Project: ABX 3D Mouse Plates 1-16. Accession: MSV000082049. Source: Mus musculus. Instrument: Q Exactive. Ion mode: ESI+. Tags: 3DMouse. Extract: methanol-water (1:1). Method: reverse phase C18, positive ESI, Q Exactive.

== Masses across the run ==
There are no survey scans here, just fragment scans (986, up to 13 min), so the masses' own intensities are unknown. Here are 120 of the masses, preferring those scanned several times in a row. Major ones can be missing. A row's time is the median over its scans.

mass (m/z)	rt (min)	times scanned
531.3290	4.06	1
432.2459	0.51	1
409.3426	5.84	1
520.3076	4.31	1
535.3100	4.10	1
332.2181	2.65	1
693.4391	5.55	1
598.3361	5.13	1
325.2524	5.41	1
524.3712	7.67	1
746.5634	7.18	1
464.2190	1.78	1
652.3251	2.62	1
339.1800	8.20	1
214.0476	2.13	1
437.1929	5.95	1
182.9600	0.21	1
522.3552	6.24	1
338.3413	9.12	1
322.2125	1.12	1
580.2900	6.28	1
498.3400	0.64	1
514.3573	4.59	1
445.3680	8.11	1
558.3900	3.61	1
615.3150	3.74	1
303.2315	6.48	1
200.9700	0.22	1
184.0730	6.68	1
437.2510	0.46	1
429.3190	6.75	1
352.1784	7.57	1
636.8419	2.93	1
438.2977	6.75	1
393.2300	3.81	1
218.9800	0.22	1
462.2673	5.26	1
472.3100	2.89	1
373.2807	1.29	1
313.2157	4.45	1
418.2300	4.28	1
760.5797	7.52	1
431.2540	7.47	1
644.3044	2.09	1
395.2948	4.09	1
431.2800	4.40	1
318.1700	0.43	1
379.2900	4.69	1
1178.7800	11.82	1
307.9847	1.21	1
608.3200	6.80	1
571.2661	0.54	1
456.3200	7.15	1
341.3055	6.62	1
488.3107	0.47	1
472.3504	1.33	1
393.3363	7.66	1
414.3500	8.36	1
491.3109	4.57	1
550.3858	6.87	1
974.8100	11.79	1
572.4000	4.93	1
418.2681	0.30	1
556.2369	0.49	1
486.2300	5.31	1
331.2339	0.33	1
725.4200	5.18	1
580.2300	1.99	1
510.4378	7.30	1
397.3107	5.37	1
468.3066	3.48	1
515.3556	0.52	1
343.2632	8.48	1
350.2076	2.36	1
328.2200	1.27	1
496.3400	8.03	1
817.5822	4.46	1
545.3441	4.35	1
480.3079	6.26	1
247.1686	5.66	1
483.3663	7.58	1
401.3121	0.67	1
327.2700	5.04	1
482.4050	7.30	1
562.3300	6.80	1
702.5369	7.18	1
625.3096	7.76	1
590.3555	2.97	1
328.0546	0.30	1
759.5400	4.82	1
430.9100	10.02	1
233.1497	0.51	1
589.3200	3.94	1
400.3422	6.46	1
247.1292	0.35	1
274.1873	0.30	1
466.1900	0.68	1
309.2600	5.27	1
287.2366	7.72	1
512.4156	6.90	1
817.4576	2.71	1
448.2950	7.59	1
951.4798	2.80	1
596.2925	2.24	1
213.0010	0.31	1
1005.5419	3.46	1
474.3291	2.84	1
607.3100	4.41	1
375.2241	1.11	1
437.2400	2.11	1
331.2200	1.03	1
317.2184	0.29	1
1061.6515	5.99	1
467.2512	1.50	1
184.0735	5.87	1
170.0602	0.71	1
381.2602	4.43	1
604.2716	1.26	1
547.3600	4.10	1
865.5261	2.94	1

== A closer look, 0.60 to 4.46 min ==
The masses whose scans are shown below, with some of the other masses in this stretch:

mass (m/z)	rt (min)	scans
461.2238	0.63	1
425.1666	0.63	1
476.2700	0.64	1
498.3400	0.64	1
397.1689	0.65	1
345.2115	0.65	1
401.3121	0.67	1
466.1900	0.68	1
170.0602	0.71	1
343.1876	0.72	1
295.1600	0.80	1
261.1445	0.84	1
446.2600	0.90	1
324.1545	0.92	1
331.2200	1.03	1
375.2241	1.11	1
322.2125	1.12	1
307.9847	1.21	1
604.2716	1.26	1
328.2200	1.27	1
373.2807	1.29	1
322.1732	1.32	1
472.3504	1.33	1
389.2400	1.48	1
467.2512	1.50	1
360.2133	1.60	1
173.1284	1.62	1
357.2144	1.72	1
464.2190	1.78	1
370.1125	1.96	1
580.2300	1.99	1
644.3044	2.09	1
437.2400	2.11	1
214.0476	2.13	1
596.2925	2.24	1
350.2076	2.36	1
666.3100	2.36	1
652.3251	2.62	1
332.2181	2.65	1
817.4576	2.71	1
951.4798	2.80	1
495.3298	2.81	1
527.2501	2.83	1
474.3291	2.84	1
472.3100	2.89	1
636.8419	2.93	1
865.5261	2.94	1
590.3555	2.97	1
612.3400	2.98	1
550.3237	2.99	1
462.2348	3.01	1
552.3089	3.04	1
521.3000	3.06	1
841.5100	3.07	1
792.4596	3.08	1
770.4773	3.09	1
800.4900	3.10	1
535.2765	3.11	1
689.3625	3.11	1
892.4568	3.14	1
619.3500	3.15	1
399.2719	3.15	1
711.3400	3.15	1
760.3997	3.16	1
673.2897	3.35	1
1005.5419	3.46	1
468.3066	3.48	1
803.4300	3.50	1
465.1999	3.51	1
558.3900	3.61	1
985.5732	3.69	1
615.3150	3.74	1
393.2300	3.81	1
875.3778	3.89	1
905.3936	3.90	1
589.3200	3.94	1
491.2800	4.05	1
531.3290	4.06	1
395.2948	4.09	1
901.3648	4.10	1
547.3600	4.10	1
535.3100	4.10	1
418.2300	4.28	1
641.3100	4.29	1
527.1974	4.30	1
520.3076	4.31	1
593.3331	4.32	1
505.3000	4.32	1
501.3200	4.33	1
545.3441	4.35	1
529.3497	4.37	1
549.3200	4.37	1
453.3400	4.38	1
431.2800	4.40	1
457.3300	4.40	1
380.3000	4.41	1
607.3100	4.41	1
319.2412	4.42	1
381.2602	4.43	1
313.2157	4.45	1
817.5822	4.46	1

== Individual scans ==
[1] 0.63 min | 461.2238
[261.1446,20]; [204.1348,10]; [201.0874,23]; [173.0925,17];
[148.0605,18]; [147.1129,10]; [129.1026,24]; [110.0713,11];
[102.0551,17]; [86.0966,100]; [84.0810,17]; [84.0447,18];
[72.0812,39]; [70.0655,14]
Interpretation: Ion C19H33N4O9+, likely [M+H]+ of C19H32N4O9; structure open. This scan alone may not settle the call. Estimated probability 0.85.
Fragment ions: m/z 70.0655 C4H8N+ | m/z 72.0812 C4H10N+ | m/z 84.0447 C4H6NO+ | m/z 84.0810 C5H10N+ | m/z 86.0966 C5H12N+ | m/z 102.0551 C4H8NO2+ | m/z 110.0713 C5H8N3+ | m/z 129.1026 C6H13N2O+ | m/z 147.1129 C6H15N2O2+ | m/z 148.0605 C5H10NO4+ | m/z 173.0925 C7H13N2O3+ | m/z 201.0874 C8H13N2O4+ | m/z 204.1348 C8H18N3O3+ | m/z 261.1446 C11H21N2O5+

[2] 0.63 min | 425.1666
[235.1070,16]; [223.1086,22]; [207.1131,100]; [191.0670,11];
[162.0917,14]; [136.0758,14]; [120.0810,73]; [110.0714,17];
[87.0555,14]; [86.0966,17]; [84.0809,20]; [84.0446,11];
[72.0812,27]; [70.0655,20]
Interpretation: Ion C18H25N4O8+, likely [M+H]+ of C18H24N4O8; structure open. This scan alone may not settle the call. Estimated probability 0.91.
Fragment ions: m/z 70.0655 C4H8N+ | m/z 72.0812 C4H10N+ | m/z 84.0446 C4H6NO+ | m/z 84.0809 C5H10N+ | m/z 86.0966 C5H12N+ | m/z 87.0555 C3H7N2O+ | m/z 110.0714 C5H8N3+ | m/z 120.0810 C8H10N+ | m/z 136.0758 C8H10NO+ | m/z 162.0917 C10H12NO+ | m/z 191.0670 C6H11N2O5+ | m/z 207.1131 C11H15N2O2+ | m/z 223.1086 C11H15N2O3+ | m/z 235.1070 C12H15N2O3+
Candidates for C18H24N4O8 [M+H]+, with the chance of each: 0.45 Asn-Glu-Tyr, NC(=O)CC(N)C(=O)NC(CCC(=O)O)C(=O)NC(Cc1ccc(O)cc1)C(=O)O | 0.55 other

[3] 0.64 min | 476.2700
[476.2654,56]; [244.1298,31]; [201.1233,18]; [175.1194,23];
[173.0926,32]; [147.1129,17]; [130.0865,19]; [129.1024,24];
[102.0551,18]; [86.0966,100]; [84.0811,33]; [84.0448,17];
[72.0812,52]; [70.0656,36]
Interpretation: By mass alone: 147.1129 C6H15N2O2+, 130.0865 C6H12NO2+, 129.1024 C6H13N2O+, 102.0551 C4H8NO2+, 86.0966 C5H12N+, 84.0811 C5H10N+, 84.0448 C4H6NO+, 72.0812 C4H10N+, 70.0656 C4H8N+. Possible markers: 86.0966 (leucine or isoleucine immonium), 84.0811 (lysine or pipecolate immonium), 84.0448 (glutamate or glutamine fragment).

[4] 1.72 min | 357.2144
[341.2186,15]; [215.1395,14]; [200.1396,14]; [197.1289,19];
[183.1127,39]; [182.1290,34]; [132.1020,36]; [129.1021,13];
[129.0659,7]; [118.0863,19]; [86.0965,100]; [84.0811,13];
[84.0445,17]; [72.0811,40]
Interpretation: Ion C16H29N4O5+, likely [M+H]+ of C16H28N4O5; structure open. This scan alone may not settle the call. Estimated probability 0.82.
Fragment ions: m/z 72.0811 C4H10N+ | m/z 84.0445 C4H6NO+ | m/z 84.0811 C5H10N+ | m/z 86.0965 C5H12N+ | m/z 118.0863 C5H12NO2+ | m/z 129.0659 C5H9N2O2+ | m/z 129.1021 C6H13N2O+ | m/z 132.1020 C6H14NO2+ | m/z 182.1290 C9H16N3O+ | m/z 183.1127 C9H15N2O2+ | m/z 197.1289 C10H17N2O2+ | m/z 200.1396 C9H18N3O2+ | m/z 215.1395 C10H19N2O3+

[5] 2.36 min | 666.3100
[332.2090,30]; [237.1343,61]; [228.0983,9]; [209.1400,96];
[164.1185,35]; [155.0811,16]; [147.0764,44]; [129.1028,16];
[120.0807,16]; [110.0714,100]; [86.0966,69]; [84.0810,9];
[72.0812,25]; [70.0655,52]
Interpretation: By mass alone: 147.0764 C5H11N2O3+, 129.1028 C6H13N2O+, 120.0807 C8H10N+, 86.0966 C5H12N+, 84.0810 C5H10N+, 72.0812 C4H10N+, 70.0655 C4H8N+. Possible markers: 120.0807 (phenylalanine immonium), 86.0966 (leucine or isoleucine immonium), 70.0655 (proline immonium).

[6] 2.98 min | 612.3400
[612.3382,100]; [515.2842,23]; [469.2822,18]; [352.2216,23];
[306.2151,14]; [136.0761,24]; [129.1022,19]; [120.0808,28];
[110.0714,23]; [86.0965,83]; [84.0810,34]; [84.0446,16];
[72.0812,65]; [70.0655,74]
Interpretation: Tentatively CC(C)CC(N)C(=O)NC(C(=O)NC(C(=O)NC(Cc1ccc(O)cc1)C(=O)N1CCCC1C(=O)O)C(C)C)C(C)C or a related isomer (C30H47N5O7, [M+Na]+). Another ion of the same compound would help confirm this. Estimated probability 0.50.
Fragment ions: m/z 70.0655 C4H8N+ | m/z 72.0812 C4H10N+ | m/z 84.0446 C4H6NO+ | m/z 84.0810 C5H10N+ | m/z 86.0965 C5H12N+ | m/z 110.0714 C5H8N3+ | m/z 120.0808 C8H10N+ | m/z 129.1022 C6H13N2O+ | m/z 136.0761 C8H10NO+ | m/z 352.2216 C16H31N3NaO4+ | m/z 515.2842 C25H40N4NaO6+ | m/z 612.3382 precursor

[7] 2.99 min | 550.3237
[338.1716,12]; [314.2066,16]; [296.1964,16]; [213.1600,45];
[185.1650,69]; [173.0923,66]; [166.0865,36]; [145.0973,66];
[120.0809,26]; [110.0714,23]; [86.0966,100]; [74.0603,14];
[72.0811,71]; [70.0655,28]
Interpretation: Ion C27H44N5O7+, likely [M+H]+ of C27H43N5O7; structure open. Estimated probability 0.75.
Fragment ions: m/z 70.0655 C4H8N+ | m/z 72.0811 C4H10N+ | m/z 74.0603 C3H8NO+ | m/z 86.0966 C5H12N+ | m/z 110.0714 C5H8N3+ | m/z 120.0809 C8H10N+ | m/z 145.0973 C6H13N2O2+ | m/z 166.0865 C9H12NO2+ | m/z 173.0923 C7H13N2O3+ | m/z 185.1650 C10H21N2O+ | m/z 213.1600 C11H21N2O2+ | m/z 296.1964 C15H26N3O3+ | m/z 314.2066 C15H28N3O4+ | m/z 338.1716 C16H24N3O5+

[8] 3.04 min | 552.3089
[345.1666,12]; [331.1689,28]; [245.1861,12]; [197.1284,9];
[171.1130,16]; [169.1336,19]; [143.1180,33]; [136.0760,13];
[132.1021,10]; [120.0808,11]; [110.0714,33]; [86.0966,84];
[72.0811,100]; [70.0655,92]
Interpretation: By mass alone: 143.1180 C7H15N2O+, 136.0760 C8H10NO+, 132.1021 C6H14NO2+, 120.0808 C8H10N+, 110.0714 C5H8N3+, 86.0966 C5H12N+, 72.0811 C4H10N+, 70.0655 C4H8N+. Possible markers: 110.0714 (histidine immonium), 86.0966 (leucine or isoleucine immonium), 70.0655 (proline immonium).

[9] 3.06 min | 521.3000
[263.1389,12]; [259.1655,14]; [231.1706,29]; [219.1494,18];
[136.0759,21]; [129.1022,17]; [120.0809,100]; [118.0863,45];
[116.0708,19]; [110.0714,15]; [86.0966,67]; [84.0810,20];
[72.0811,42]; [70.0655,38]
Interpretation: Ion C26H41N4O7+, likely [M+H]+ of C26H40N4O7; structure open. This scan alone may not settle the call. Estimated probability 0.76.
Fragment ions: m/z 70.0655 C4H8N+ | m/z 72.0811 C4H10N+ | m/z 84.0810 C5H10N+ | m/z 86.0966 C5H12N+ | m/z 110.0714 C5H8N3+ | m/z 116.0708 C5H10NO2+ | m/z 118.0863 C5H12NO2+ | m/z 120.0809 C8H10N+ | m/z 129.1022 C6H13N2O+ | m/z 136.0759 C8H10NO+ | m/z 219.1494 C13H19N2O+ | m/z 231.1706 C11H23N2O3+ | m/z 259.1655 C12H23N2O4+ | m/z 263.1389 C14H19N2O3+

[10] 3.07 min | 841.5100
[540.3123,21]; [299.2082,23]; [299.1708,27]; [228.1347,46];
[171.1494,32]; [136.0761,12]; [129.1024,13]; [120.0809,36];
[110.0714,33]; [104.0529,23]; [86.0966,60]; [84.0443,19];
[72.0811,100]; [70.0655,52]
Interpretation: By mass alone: 136.0761 C8H10NO+, 129.1024 C6H13N2O+, 120.0809 C8H10N+, 110.0714 C5H8N3+, 86.0966 C5H12N+, 84.0443 C4H6NO+, 72.0811 C4H10N+, 70.0655 C4H8N+. Possible markers: 120.0809 (phenylalanine immonium), 110.0714 (histidine immonium), 86.0966 (leucine or isoleucine immonium).

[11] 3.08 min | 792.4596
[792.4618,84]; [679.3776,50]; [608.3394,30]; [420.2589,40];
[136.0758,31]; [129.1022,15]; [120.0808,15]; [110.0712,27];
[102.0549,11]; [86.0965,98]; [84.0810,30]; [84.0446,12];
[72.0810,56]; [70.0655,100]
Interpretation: By mass alone: 136.0758 C8H10NO+, 120.0808 C8H10N+, 110.0712 C5H8N3+, 102.0549 C4H8NO2+, 86.0965 C5H12N+, 84.0810 C5H10N+, 84.0446 C4H6NO+, 72.0810 C4H10N+, 70.0655 C4H8N+. Possible markers: 136.0758 (tyrosine immonium), 120.0808 (phenylalanine immonium), 110.0712 (histidine immonium).

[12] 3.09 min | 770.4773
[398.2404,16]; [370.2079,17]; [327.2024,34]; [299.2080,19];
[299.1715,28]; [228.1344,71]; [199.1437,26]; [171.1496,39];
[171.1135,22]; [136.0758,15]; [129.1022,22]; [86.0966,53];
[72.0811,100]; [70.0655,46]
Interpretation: By mass alone: 171.1496 C9H19N2O+, 136.0758 C8H10NO+, 86.0966 C5H12N+, 72.0811 C4H10N+, 70.0655 C4H8N+. Possible markers: 136.0758 (tyrosine immonium), 86.0966 (leucine or isoleucine immonium), 70.0655 (proline immonium).

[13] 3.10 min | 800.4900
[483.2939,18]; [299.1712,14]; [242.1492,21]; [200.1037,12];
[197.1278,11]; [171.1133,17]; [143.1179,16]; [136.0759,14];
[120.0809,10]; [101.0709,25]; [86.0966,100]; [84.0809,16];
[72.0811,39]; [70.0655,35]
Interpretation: By mass alone: 136.0759 C8H10NO+, 120.0809 C8H10N+, 101.0709 C4H9N2O+, 86.0966 C5H12N+, 84.0809 C5H10N+, 72.0811 C4H10N+, 70.0655 C4H8N+. Possible markers: 86.0966 (leucine or isoleucine immonium), 84.0809 (lysine or pipecolate immonium), 70.0655 (proline immonium).

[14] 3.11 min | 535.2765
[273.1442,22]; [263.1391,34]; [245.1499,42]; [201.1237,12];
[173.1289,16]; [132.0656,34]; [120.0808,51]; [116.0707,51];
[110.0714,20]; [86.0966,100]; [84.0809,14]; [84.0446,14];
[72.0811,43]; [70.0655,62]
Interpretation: By mass alone: 132.0656 C5H10NO3+, 120.0808 C8H10N+, 116.0707 C5H10NO2+, 110.0714 C5H8N3+, 86.0966 C5H12N+, 84.0809 C5H10N+, 84.0446 C4H6NO+, 72.0811 C4H10N+, 70.0655 C4H8N+. Possible markers: 120.0808 (phenylalanine immonium), 110.0714 (histidine immonium), 86.0966 (leucine or isoleucine immonium). Ranked ion formulas (unconfirmed): C26H39N4O8+ 0.11.

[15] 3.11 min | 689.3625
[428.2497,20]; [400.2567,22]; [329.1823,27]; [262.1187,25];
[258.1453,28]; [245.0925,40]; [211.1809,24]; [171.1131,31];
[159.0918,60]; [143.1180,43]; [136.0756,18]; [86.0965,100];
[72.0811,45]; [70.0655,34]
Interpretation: Tentative composition C32H49N8O9+. Estimated probability 0.59.
Fragment ions: m/z 70.0655 C4H8N+ | m/z 72.0811 C4H10N+ | m/z 86.0965 C5H12N+ | m/z 136.0756 C8H10NO+ | m/z 143.1180 C7H15N2O+ | m/z 159.0918 C10H11N2+ | m/z 171.1131 C8H15N2O2+ | m/z 211.1809 C12H23N2O+ | m/z 245.0925 C13H13N2O3+ | m/z 262.1187 C13H16N3O3+ | m/z 400.2567 C18H34N5O5+ | m/z 428.2497 C19H34N5O6+

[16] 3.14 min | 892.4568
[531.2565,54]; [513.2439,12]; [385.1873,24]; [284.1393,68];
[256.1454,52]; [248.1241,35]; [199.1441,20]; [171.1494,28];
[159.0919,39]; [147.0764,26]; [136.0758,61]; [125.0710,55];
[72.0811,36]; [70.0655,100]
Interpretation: Likely CC(C)C(N)C(=O)NC(C(=O)NC(Cc1ccc(O)cc1)C(=O)N1CCCC1C(=O)NC(Cc1c[nH]c2ccccc12)C(=O)NC(C(=O)NC(CCC(N)=O)C(=O)O)C(C)O)C(C)C or a close isomer (C44H61N9O11, [M+H]+). Estimated probability 0.77.
Fragment ions: m/z 70.0655 C4H8N+ | m/z 72.0811 C4H10N+ | m/z 125.0710 C6H9N2O+ | m/z 136.0758 C8H10NO+ | m/z 147.0764 C5H11N2O3+ | m/z 159.0919 C10H11N2+ | m/z 171.1494 C9H19N2O+ | m/z 199.1441 C10H19N2O2+ | m/z 248.1241 C9H18N3O5+ | m/z 256.1454 C15H18N3O+ | m/z 284.1393 C16H18N3O2+

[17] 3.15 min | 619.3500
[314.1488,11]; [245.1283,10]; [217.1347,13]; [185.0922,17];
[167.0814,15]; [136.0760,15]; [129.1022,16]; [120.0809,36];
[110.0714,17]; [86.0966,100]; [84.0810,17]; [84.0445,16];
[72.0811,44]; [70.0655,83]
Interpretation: By mass alone: 136.0760 C8H10NO+, 120.0809 C8H10N+, 110.0714 C5H8N3+, 86.0966 C5H12N+, 84.0810 C5H10N+, 84.0445 C4H6NO+, 72.0811 C4H10N+, 70.0655 C4H8N+. Possible markers: 120.0809 (phenylalanine immonium), 110.0714 (histidine immonium), 86.0966 (leucine or isoleucine immonium).

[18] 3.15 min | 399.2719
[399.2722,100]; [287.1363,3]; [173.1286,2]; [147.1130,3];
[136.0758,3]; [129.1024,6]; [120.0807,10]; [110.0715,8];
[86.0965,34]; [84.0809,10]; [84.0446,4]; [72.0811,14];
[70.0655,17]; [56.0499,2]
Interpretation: By mass alone: 147.1130 C6H15N2O2+, 129.1024 C6H13N2O+, 120.0807 C8H10N+, 86.0965 C5H12N+, 84.0809 C5H10N+, 84.0446 C4H6NO+, 72.0811 C4H10N+, 70.0655 C4H8N+. Possible markers: 120.0807 (phenylalanine immonium), 86.0965 (leucine or isoleucine immonium), 84.0809 (lysine or pipecolate immonium). Ranked ion formulas (unconfirmed): C18H35N6O4+ 0.25.

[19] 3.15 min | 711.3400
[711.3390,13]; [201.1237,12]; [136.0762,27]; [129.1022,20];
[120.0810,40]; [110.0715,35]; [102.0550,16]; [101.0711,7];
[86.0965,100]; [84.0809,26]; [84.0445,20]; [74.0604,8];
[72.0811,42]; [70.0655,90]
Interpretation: By mass alone: 136.0762 C8H10NO+, 120.0810 C8H10N+, 102.0550 C4H8NO2+, 101.0711 C4H9N2O+, 86.0965 C5H12N+, 84.0809 C5H10N+, 84.0445 C4H6NO+, 74.0604 C3H8NO+, 72.0811 C4H10N+, 70.0655 C4H8N+. Possible markers: 136.0762 (tyrosine immonium), 120.0810 (phenylalanine immonium), 86.0965 (leucine or isoleucine immonium). Ranked ion formulas (unconfirmed): C28H51N6O15+ 0.31.

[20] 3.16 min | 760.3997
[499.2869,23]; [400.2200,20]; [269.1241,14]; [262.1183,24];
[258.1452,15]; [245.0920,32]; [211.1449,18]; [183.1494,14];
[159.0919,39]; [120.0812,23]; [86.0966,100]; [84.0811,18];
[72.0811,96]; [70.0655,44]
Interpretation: Ion C35H54N9O10+, likely [M+H]+ of C35H53N9O10; structure open. Estimated probability 0.77.
Fragment ions: m/z 70.0655 C4H8N+ | m/z 72.0811 C4H10N+ | m/z 84.0811 C5H10N+ | m/z 86.0966 C5H12N+ | m/z 120.0812 C8H10N+ | m/z 159.0919 C10H11N2+ | m/z 183.1494 C10H19N2O+ | m/z 211.1449 C11H19N2O2+ | m/z 245.0920 C13H13N2O3+ | m/z 262.1183 C13H16N3O3+

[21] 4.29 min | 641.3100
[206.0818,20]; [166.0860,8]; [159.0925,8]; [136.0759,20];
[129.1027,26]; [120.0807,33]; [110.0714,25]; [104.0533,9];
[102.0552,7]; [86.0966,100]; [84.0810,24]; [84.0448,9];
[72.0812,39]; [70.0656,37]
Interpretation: By mass alone: 136.0759 C8H10NO+, 129.1027 C6H13N2O+, 120.0807 C8H10N+, 110.0714 C5H8N3+, 102.0552 C4H8NO2+, 86.0966 C5H12N+, 84.0810 C5H10N+, 84.0448 C4H6NO+, 72.0812 C4H10N+, 70.0656 C4H8N+. Possible markers: 136.0759 (tyrosine immonium), 120.0807 (phenylalanine immonium), 110.0714 (histidine immonium).

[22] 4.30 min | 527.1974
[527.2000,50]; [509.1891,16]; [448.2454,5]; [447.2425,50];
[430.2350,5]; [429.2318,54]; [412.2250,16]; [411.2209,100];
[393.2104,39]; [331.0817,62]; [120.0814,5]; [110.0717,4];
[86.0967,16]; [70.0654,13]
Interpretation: Neutral losses: H2O to 509.1891, SO3 to 447.2425. By mass alone: 86.0967 C5H12N+, 70.0654 C4H8N+. Possible markers: 86.0967 (leucine or isoleucine immonium).

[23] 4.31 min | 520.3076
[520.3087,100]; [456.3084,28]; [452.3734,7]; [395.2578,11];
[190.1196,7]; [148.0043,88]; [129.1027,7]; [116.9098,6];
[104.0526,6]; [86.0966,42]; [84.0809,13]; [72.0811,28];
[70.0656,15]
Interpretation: Ion C27H47NNaO5S+, likely [M+Na]+ of C27H47NO5S; structure open. Estimated probability 0.78.
Fragment ions: m/z 70.0656 C4H8N+ | m/z 72.0811 C4H10N+ | m/z 84.0809 C5H10N+ | m/z 86.0966 C5H12N+ | m/z 104.0526 C4H10NS+ | m/z 148.0043 C2H7NNaO3S+ | m/z 190.1196 C10H17NNaO+ | m/z 456.3084 C26H43NNaO4+ | m/z 520.3087 precursor
Candidates for C27H47NO5S [M+Na]+, with the chance of each: 0.08 CC1CCC2(C)C(C1)CC(O)C1C2CCC2(C)C(C(C)CCC(=O)NCCS(=O)(=O)O)CCC12 | 0.07 CC(CCC(=O)NCCS(=O)(=O)O)C1CCC2C1(C)CCC1C3(C)CCCCC3CC(O)C12C | 0.07 COC1CCC2(C)C(CCC3C2CCC2(C)C(C(C)CCC(=O)NCCS(=O)(=O)O)CCC32)C1 (in silico) | 0.04 CC(CCCC(=O)NCCS(=O)(=O)O)C1CCC2C3CCC4CC(O)CCC4(C)C3CCC12C (in silico) | 0.04 CC(CC(C)C1CCC2C3CCC4CC(O)CCC4(C)C3CCC12C)C(=O)NCCS(=O)(=O)O | 0.70 other

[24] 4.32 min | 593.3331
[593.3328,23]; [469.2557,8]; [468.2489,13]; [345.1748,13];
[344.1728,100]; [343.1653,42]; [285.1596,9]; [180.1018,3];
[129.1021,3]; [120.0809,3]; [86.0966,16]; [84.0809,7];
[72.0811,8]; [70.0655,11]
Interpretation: Ion C33H45N4O6+, likely [M+H]+ of C33H44N4O6; structure open. Estimated probability 0.73.
Fragment ions: m/z 70.0655 C4H8N+ | m/z 72.0811 C4H10N+ | m/z 84.0809 C5H10N+ | m/z 86.0966 C5H12N+ | m/z 285.1596 C17H21N2O2+ | m/z 343.1653 C19H23N2O4+ | m/z 344.1728 C19H24N2O4+• | m/z 468.2489 C26H34N3O5+ | m/z 593.3328 precursor
Candidates for C33H44N4O6 [M+H]+, with the chance of each: 0.16 CCC1=C(C)C(Cc2[nH]c(C=C3N=C(CC4NC(=O)C(C)C4CC)C(C)=C3CCC(=O)O)c(CCC(=O)O)c2C)NC1=O (in silico) | 0.84 other

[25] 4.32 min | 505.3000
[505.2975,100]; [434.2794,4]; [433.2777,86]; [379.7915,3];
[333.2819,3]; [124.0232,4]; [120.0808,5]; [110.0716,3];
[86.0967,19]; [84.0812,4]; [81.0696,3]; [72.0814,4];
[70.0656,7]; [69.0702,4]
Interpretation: By mass alone: 120.0808 C8H10N+, 86.0967 C5H12N+, 70.0656 C4H8N+. Possible markers: 86.0967 (leucine or isoleucine immonium).

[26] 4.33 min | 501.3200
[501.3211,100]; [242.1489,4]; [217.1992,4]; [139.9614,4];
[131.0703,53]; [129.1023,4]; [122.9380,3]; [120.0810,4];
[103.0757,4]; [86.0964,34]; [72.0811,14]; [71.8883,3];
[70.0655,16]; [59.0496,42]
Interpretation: By mass alone: 120.0810 C8H10N+, 103.0757 C5H11O2+, 86.0964 C5H12N+, 72.0811 C4H10N+, 70.0655 C4H8N+, 59.0496 C3H7O+. Possible markers: 86.0964 (leucine or isoleucine immonium), 70.0655 (proline immonium).

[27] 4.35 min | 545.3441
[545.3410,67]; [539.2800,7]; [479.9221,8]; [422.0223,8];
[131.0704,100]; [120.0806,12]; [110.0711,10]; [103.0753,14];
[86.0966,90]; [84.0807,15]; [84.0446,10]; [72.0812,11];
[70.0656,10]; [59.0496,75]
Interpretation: By mass alone: 131.0704 C6H11O3+, 120.0806 C8H10N+, 110.0711 C5H8N3+, 86.0966 C5H12N+, 84.0807 C5H10N+, 84.0446 C4H6NO+, 72.0812 C4H10N+, 70.0656 C4H8N+, 59.0496 C3H7O+. Possible markers: 86.0966 (leucine or isoleucine immonium). Ranked ion formulas (unconfirmed): C27H49N2O9+ 0.37.

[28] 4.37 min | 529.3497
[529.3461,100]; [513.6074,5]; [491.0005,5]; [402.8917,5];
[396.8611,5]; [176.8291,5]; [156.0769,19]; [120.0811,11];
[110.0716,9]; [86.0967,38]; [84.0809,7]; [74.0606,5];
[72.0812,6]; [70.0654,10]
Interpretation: By mass alone: 156.0769 C6H10N3O2+, 120.0811 C8H10N+, 86.0967 C5H12N+, 84.0809 C5H10N+, 74.0606 C3H8NO+, 72.0812 C4H10N+, 70.0654 C4H8N+. Possible markers: 120.0811 (phenylalanine immonium), 86.0967 (leucine or isoleucine immonium), 84.0809 (lysine or pipecolate immonium).

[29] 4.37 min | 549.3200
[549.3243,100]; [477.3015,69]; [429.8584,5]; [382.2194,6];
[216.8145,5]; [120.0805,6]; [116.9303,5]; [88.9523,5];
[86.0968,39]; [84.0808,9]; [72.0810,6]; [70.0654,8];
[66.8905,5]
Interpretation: By mass alone: 120.0805 C8H10N+, 86.0968 C5H12N+, 84.0808 C5H10N+, 72.0810 C4H10N+, 70.0654 C4H8N+. Possible markers: 86.0968 (leucine or isoleucine immonium). Ranked ion formulas (unconfirmed): C26H49N2O8S+ 0.26.

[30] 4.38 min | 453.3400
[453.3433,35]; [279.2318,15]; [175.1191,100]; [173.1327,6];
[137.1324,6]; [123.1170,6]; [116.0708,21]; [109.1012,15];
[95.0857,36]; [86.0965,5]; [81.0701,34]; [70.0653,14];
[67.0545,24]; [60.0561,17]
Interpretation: By mass alone: 173.1327 C13H17+, 137.1324 C10H17+, 123.1170 C9H15+, 116.0708 C5H10NO2+, 109.1012 C8H13+, 95.0857 C7H11+, 86.0965 C5H12N+, 81.0701 C6H9+, 70.0653 C4H8N+, 67.0545 C5H7+.

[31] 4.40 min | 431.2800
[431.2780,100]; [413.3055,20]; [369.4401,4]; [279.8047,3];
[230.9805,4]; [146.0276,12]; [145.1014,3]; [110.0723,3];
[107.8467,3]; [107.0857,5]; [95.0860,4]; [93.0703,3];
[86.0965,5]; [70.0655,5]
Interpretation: By mass alone: 145.1014 C11H13+, 107.0857 C8H11+, 95.0860 C7H11+, 93.0703 C7H9+, 86.0965 C5H12N+, 70.0655 C4H8N+. Possible markers: 86.0965 (leucine or isoleucine immonium), 70.0655 (proline immonium).

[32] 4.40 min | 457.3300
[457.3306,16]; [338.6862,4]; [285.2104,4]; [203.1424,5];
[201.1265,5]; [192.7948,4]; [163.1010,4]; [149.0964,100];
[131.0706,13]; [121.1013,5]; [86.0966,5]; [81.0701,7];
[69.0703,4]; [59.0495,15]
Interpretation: By mass alone: 149.0964 C10H13O+, 131.0706 C6H11O3+, 86.0966 C5H12N+, 81.0701 C6H9+, 59.0495 C3H7O+.

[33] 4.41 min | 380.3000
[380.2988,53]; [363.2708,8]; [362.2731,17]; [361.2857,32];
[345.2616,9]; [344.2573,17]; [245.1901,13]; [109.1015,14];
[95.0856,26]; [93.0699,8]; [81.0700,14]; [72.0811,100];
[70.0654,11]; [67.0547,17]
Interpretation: Tentative composition C22H39N2O3+. The selected precursor is its M+1 isotope peak. Estimated probability 0.61.

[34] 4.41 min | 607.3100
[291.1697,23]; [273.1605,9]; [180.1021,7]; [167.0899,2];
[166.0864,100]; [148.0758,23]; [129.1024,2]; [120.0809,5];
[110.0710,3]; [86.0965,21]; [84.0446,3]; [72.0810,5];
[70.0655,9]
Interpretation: Tentative composition C33H43N4O7+. This scan alone may not settle the call. Estimated probability 0.83.
Fragment ions: m/z 70.0655 C4H8N+ | m/z 72.0810 C4H10N+ | m/z 86.0965 C5H12N+ | m/z 120.0809 C8H10N+ | m/z 148.0758 C9H10NO+ | m/z 166.0864 C9H12NO2+ | m/z 180.1021 C10H14NO2+ | m/z 273.1605 C16H21N2O2+ | m/z 291.1697 C16H23N2O3+

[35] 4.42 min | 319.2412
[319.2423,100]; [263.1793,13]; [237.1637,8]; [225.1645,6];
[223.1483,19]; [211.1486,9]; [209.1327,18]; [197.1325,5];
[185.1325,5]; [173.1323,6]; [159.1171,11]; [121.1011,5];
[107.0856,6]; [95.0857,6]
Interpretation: Tentative composition C24H31+. This scan alone may not settle the call. Estimated probability 0.74.
Fragment ions: m/z 95.0857 C7H11+ | m/z 107.0856 C8H11+ | m/z 121.1011 C9H13+ | m/z 159.1171 C12H15+ | m/z 173.1323 C13H17+ | m/z 185.1325 C14H17+ | m/z 197.1325 C15H17+ | m/z 209.1327 C16H17+ | m/z 211.1486 C16H19+ | m/z 223.1483 C17H19+ | m/z 225.1645 C17H21+ | m/z 237.1637 C18H21+ | m/z 263.1793 C20H23+ | m/z 319.2423 precursor

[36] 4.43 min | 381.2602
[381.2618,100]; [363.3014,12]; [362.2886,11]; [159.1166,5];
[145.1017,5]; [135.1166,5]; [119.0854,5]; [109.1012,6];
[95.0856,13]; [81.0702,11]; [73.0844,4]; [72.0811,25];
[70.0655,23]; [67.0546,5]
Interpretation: By mass alone: 159.1166 C12H15+, 145.1017 C11H13+, 135.1166 C10H15+, 119.0854 C9H11+, 109.1012 C8H13+, 95.0856 C7H11+, 81.0702 C6H9+, 72.0811 C4H10N+, 70.0655 C4H8N+, 67.0546 C5H7+. Possible markers: 70.0655 (proline immonium).

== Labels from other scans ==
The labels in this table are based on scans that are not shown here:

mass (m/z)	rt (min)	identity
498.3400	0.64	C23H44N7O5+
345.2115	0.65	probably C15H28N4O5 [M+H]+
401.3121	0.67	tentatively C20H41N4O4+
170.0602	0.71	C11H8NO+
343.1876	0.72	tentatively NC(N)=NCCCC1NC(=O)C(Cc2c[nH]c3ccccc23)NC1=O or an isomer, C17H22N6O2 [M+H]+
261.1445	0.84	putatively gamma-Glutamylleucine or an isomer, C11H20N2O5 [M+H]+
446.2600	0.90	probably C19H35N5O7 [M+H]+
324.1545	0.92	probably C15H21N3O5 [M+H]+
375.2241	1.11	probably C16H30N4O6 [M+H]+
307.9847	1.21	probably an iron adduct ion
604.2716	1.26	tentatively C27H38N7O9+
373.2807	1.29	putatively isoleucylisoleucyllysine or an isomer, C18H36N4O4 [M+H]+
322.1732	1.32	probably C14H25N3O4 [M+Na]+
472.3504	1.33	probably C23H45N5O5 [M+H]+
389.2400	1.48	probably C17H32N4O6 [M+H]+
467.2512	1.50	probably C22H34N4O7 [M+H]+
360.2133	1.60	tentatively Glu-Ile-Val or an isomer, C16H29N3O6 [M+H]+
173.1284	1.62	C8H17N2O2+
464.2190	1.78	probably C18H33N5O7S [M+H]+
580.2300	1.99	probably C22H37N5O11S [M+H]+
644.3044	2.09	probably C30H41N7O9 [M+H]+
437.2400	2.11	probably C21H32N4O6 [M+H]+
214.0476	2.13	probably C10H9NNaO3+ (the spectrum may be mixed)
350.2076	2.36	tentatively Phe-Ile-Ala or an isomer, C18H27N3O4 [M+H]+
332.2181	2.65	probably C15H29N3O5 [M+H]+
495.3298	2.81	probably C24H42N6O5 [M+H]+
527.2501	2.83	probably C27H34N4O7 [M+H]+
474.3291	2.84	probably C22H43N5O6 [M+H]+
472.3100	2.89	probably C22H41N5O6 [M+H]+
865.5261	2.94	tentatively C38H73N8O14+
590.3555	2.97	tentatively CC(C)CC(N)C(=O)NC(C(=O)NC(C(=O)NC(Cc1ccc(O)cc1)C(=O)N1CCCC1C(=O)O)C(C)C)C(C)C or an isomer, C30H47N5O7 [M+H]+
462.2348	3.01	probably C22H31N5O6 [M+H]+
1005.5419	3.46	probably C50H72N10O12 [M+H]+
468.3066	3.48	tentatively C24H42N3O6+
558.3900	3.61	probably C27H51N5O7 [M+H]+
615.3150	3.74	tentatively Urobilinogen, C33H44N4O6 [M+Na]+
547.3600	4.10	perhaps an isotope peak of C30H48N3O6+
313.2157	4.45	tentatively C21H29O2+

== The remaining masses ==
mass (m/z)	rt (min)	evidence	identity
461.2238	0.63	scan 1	probably C19H32N4O9 [M+H]+
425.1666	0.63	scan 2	probably C18H24N4O8 [M+H]+
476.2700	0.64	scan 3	no label
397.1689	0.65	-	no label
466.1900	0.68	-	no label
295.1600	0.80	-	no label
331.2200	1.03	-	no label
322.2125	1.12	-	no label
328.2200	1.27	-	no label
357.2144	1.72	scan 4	probably C16H28N4O5 [M+H]+
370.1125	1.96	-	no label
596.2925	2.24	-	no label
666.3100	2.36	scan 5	no label
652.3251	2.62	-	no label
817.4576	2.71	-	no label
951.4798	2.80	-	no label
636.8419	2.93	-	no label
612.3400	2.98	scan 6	tentatively CC(C)CC(N)C(=O)NC(C(=O)NC(C(=O)NC(Cc1ccc(O)cc1)C(=O)N1CCCC1C(=O)O)C(C)C)C(C)C or an isomer, C30H47N5O7 [M+Na]+
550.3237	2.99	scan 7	probably C27H43N5O7 [M+H]+
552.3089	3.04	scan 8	no label
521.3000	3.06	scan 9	probably C26H40N4O7 [M+H]+
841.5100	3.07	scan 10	no label
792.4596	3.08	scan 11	no label
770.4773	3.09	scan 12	no label
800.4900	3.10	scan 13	no label
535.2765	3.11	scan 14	no label
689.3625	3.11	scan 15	tentatively C32H49N8O9+
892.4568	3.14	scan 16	likely CC(C)C(N)C(=O)NC(C(=O)NC(Cc1ccc(O)cc1)C(=O)N1CCCC1C(=O)NC(Cc1c[nH]c2ccccc12)C(=O)NC(C(=O)NC(CCC(N)=O)C(=O)O)C(C)O)C(C)C or an isomer, C44H61N9O11 [M+H]+
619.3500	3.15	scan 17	no label
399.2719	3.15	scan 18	no label
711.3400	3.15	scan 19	no label
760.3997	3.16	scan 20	probably C35H53N9O10 [M+H]+
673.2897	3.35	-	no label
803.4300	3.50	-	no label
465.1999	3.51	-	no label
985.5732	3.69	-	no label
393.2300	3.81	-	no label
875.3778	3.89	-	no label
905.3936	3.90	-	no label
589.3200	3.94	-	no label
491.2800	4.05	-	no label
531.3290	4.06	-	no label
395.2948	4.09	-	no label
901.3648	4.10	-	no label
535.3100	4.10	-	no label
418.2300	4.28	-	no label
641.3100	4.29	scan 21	no label
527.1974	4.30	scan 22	no label
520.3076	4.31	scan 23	probably C27H47NO5S [M+Na]+
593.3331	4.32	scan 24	probably C33H44N4O6 [M+H]+
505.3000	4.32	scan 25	no label
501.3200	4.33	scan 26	no label
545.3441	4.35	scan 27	no label
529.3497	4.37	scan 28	no label
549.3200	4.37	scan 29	no label
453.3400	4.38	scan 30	no label
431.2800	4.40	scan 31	no label
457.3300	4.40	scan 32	no label
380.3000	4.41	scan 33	perhaps an isotope peak of C22H39N2O3+
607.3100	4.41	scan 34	tentatively C33H43N4O7+
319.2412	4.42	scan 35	tentatively C24H31+
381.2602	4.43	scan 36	no label
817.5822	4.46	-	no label